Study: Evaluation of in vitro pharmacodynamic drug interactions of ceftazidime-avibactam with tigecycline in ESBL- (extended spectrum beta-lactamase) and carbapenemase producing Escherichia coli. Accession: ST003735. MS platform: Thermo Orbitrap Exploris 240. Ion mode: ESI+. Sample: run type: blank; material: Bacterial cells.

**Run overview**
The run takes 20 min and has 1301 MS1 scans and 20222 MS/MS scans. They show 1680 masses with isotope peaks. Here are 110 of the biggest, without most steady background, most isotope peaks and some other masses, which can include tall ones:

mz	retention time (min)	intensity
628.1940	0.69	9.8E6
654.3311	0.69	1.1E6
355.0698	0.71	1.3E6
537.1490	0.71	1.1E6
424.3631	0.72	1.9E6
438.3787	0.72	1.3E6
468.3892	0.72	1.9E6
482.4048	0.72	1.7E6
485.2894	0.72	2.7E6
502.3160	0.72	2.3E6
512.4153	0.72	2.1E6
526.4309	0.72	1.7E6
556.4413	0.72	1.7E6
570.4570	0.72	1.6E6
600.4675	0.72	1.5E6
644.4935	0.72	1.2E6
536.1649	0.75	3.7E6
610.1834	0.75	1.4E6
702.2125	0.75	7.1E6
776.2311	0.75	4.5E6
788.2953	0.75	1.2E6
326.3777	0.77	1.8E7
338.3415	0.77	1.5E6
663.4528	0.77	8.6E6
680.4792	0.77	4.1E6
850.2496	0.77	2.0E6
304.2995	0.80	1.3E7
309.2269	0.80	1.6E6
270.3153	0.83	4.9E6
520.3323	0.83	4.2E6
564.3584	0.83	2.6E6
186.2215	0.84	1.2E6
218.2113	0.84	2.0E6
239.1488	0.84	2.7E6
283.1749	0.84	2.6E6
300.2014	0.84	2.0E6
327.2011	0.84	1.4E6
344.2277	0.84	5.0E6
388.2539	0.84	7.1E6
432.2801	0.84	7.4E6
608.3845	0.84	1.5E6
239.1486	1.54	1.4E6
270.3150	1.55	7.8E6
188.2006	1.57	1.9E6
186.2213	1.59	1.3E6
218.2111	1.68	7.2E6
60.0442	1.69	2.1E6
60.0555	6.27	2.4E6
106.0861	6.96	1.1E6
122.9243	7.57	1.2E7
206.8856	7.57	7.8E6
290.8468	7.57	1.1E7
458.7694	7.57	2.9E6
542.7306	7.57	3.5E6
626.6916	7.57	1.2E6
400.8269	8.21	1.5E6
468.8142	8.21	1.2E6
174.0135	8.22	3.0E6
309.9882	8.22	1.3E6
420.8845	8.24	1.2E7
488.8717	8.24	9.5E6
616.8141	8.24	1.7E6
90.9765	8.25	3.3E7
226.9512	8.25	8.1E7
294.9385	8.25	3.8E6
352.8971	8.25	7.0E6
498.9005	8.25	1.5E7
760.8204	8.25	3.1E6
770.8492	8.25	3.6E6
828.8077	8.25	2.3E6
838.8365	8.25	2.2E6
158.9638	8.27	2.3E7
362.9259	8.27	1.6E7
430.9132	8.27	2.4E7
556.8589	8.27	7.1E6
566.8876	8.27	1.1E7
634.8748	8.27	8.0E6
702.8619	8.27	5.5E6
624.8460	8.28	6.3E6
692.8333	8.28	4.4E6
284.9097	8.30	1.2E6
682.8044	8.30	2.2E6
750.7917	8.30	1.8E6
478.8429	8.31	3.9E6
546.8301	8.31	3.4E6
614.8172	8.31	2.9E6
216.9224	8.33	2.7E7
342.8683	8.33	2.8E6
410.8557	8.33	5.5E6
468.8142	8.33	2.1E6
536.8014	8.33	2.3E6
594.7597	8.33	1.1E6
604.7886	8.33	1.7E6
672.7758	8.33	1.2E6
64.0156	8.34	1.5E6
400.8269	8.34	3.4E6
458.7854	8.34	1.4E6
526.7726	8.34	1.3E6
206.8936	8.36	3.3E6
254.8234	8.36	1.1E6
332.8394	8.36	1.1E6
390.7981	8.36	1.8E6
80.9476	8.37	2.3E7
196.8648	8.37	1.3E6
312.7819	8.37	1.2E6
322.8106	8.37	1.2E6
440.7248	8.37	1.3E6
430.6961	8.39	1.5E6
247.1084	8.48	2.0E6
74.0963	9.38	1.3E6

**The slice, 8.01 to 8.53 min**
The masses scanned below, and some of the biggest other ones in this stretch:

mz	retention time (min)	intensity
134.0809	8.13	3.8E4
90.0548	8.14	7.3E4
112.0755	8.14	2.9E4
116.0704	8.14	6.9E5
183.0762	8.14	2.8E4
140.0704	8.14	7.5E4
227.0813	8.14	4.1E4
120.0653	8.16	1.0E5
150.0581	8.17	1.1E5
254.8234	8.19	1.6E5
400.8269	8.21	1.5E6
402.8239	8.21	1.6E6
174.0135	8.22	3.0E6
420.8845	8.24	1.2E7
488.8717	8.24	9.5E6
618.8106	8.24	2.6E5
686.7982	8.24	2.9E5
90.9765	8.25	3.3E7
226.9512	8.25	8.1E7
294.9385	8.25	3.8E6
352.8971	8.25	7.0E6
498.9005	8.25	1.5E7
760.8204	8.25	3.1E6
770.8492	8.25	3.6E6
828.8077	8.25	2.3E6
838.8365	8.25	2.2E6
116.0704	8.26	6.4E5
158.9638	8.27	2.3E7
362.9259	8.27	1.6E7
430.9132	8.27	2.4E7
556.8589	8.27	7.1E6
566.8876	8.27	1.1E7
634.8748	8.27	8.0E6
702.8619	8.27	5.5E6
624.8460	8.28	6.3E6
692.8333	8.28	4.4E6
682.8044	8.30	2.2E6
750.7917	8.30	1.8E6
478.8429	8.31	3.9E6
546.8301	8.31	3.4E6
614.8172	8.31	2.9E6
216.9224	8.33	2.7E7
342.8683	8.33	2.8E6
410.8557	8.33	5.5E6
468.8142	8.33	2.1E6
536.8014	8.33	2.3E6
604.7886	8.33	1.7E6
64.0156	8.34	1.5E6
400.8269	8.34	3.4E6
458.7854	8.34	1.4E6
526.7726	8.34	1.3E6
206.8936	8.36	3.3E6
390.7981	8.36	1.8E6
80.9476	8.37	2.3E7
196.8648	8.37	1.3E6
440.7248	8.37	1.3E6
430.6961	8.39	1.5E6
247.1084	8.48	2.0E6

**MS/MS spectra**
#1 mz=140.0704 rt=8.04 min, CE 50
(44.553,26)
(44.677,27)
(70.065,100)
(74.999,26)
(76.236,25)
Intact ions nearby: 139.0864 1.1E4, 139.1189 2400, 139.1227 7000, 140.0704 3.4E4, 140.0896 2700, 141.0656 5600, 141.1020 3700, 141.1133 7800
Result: Ion formula C7H10NO2+; adduct and structure open. This ion alone may not settle the call. Some main peaks are unassigned, so the spectrum may be mixed.

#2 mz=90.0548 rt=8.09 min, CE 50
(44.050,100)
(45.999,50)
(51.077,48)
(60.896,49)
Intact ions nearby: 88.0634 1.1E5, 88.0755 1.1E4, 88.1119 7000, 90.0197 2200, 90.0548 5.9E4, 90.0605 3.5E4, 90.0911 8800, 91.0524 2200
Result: C3H8NO2+; most likely C3H7NO2 as [M+H]+. No structure assigned. Some main peaks are unassigned, so the spectrum may be mixed.

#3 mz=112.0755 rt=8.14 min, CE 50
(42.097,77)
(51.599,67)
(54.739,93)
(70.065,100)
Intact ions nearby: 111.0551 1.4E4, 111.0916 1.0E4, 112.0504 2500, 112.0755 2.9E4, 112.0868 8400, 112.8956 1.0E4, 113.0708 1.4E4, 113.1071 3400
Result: Ion formula C6H10NO+; adduct and structure open. May be an in-source fragment. Some main peaks are unassigned, so the spectrum may be mixed.

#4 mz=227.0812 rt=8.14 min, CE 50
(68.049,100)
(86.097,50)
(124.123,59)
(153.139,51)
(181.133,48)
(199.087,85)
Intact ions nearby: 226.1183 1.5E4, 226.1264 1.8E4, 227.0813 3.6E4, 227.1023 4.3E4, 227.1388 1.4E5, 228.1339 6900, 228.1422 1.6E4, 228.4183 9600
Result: Tentative composition C13H11N2O2+. This ion alone may not settle the call. Some main peaks are unassigned, so the spectrum may be mixed. The spectrum may be mixed.

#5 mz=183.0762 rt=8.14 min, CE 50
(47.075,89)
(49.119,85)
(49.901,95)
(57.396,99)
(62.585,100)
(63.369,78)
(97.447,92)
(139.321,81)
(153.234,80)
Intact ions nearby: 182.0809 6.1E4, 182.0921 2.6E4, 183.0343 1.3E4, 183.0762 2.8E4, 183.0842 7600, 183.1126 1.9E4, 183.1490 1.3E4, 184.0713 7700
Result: Ion formula C8H11N2O3+; adduct and structure open. May be an in-source fragment. Some main peaks are unassigned, so the spectrum may be mixed. The spectrum may be mixed.

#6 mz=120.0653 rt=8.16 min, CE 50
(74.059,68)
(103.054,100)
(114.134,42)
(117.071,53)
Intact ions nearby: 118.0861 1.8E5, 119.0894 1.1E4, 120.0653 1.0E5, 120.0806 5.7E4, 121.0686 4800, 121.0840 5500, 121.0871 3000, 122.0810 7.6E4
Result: C4H10NO3+; most likely C4H9NO3 as [M+H]+. No structure assigned.

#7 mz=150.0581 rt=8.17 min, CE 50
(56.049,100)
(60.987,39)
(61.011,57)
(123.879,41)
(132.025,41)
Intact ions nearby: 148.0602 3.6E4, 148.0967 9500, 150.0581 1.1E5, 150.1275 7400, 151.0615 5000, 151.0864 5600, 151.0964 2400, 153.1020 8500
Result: C5H12NO2S+; most likely C5H11NO2S as [M+H]+. No structure assigned.
Annotated peaks:
- 61.011 = C2H5S+ (C3H7NO2 lost)
- 56.049 = C3H6N+ (C2H6O2S lost)
Structure candidates for C5H11NO2S [M+H]+, most likely first:
- Methionine, CSCCC(N)C(=O)O, p=32%
- 1-aci-nitro-omega-(methylsulfanyl)alkane, CSCCCC=[N+]([O-])O, p=4%
- none of these, p=64%

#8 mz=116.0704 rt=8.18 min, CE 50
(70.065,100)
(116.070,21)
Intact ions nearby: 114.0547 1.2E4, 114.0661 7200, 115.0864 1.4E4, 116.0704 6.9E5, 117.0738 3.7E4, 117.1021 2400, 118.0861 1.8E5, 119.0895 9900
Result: C5H10NO2+; most likely C5H9NO2 as [M+H]+. No structure assigned. Class: Carboxylic acids and derivatives.
Annotated peaks:
- 116.070 = precursor
- 70.065 = C4H8N+ (CH2O2 lost)
Structure candidates for C5H9NO2 [M+H]+, most likely first:
- Proline, O=C(O)C1CCCN1, p=26%
- none of these, p=74%

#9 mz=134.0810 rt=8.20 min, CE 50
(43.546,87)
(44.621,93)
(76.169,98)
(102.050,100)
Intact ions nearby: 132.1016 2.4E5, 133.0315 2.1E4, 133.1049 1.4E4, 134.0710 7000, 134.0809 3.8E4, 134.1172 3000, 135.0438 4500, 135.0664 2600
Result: Ion formula C5H12NO3+; adduct and structure open. This ion alone may not settle the call. Some main peaks are unassigned, so the spectrum may be mixed.

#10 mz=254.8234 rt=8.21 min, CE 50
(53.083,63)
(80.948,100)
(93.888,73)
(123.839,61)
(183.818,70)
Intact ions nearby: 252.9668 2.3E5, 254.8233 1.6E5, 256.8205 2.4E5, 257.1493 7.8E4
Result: Reads as inorganic or metal-containing ion.

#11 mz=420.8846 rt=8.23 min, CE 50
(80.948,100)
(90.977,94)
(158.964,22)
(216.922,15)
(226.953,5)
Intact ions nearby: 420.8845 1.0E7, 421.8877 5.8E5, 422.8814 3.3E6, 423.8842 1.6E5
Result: Reads as inorganic or metal-containing ion.

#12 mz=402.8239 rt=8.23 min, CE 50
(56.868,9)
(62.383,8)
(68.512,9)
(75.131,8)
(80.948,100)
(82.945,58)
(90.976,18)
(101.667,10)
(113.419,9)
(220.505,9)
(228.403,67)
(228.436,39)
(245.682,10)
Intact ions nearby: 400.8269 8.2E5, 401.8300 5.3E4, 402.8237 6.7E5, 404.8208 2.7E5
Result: Reads as inorganic or metal-containing ion. This scan alone may not settle the call.

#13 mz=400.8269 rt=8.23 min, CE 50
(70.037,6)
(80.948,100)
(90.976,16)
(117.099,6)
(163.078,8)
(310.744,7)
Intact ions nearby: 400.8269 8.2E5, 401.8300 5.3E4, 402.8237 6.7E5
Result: Reads as inorganic or metal-containing ion.

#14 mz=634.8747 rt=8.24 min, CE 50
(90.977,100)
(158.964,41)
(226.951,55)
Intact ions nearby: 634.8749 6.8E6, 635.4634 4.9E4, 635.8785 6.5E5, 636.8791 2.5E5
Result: Reads as salt cluster ion.

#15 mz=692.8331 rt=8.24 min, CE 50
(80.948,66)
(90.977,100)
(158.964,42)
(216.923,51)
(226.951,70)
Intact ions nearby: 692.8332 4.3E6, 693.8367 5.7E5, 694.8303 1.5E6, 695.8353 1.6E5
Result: Reads as inorganic or metal-containing ion.

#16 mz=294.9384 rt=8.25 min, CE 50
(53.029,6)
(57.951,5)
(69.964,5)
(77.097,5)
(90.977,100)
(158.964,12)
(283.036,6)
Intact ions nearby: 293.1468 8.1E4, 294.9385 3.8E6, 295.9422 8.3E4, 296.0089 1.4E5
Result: Reads as salt cluster ion.

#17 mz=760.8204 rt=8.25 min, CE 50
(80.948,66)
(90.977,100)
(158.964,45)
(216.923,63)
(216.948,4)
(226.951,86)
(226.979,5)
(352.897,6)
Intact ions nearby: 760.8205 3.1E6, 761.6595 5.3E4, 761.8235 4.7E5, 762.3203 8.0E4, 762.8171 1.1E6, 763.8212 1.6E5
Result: Likely salt cluster ion: C10H10O20ClNa12+.

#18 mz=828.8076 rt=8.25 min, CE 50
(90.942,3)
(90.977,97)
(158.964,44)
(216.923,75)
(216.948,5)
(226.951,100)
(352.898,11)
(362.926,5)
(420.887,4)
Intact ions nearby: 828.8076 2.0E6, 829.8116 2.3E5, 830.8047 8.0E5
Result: Likely salt cluster ion: C11H11O22ClNa13+.

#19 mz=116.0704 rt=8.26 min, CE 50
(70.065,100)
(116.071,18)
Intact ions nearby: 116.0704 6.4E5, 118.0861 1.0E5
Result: Ion formula C5H10NO2+; adduct and structure open. This scan alone may not settle the call.
Annotated peaks:
- 116.071 = precursor
- 70.065 = C4H8N+ (CH2O2 lost)
Structure candidates for C5H9NO2 [M+H]+, most likely first:
- Proline, O=C(O)C1CCCN1, p=23%
- none of these, p=77%

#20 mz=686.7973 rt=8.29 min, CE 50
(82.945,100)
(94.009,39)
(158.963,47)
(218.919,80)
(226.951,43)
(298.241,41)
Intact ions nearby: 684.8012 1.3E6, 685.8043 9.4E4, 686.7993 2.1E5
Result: Reads as inorganic or metal-containing ion.

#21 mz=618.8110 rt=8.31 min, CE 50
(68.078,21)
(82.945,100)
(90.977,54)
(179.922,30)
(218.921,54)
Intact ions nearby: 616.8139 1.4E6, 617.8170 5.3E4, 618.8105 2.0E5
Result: Reads as inorganic or metal-containing ion.

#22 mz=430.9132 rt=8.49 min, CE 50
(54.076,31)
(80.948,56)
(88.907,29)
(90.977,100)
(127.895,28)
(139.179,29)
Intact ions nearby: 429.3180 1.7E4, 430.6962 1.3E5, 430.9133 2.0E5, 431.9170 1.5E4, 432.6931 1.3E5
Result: Reads as salt cluster ion.

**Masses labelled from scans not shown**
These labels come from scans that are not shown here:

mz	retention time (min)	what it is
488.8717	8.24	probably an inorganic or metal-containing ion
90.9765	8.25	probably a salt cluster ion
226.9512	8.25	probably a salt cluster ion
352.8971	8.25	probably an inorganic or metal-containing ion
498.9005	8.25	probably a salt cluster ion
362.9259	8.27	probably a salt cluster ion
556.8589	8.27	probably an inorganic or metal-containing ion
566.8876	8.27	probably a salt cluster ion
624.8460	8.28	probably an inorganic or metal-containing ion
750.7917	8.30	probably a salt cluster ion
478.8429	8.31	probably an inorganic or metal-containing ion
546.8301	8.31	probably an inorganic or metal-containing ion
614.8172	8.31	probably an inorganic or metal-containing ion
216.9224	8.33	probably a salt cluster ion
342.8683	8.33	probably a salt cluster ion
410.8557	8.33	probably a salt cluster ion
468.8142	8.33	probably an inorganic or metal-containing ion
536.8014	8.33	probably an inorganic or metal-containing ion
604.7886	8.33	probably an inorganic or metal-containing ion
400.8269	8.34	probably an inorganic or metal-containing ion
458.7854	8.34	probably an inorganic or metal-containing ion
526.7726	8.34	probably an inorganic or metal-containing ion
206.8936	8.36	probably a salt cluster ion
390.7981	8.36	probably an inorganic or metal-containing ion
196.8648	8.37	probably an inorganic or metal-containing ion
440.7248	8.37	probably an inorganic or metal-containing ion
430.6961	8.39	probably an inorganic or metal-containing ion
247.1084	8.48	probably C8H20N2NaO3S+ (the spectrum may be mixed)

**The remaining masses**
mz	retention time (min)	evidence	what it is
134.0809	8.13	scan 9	probably C5H12NO3+ (the spectrum may be mixed)
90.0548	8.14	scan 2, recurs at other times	probably C3H7NO2 [M+H]+ (the spectrum may be mixed) (perhaps background, or a peak's tail)
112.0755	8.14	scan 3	probably C6H10NO+ (the spectrum may be mixed)
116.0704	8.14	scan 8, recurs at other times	probably C5H9NO2 [M+H]+ (perhaps background, or a peak's tail)
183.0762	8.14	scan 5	probably C8H11N2O3+ (the spectrum may be mixed)
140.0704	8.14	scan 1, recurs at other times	probably C7H10NO2+ (the spectrum may be mixed) (perhaps background, or a peak's tail)
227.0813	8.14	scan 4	tentatively C13H11N2O2+ (the spectrum may be mixed)
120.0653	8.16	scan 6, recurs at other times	probably C4H9NO3 [M+H]+ (perhaps background, or a peak's tail)
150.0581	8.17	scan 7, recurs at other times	probably C5H11NO2S [M+H]+ (perhaps background, or a peak's tail)
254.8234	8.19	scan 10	probably an inorganic or metal-containing ion
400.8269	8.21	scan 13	probably an inorganic or metal-containing ion
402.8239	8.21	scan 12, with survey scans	probably an isotope peak of 400.8269
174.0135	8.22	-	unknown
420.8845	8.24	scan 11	probably an inorganic or metal-containing ion
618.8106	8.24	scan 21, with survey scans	probably an isotope peak of 616.8141
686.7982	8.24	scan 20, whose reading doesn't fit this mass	unknown
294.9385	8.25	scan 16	probably a salt cluster ion
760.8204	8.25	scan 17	probably a salt cluster ion
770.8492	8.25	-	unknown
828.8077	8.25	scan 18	probably a salt cluster ion
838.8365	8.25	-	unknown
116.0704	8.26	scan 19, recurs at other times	probably C5H10NO2+ (perhaps background, or a peak's tail)
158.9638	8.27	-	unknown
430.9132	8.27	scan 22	probably a salt cluster ion
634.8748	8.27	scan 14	probably a salt cluster ion
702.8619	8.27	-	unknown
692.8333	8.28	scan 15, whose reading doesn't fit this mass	unknown
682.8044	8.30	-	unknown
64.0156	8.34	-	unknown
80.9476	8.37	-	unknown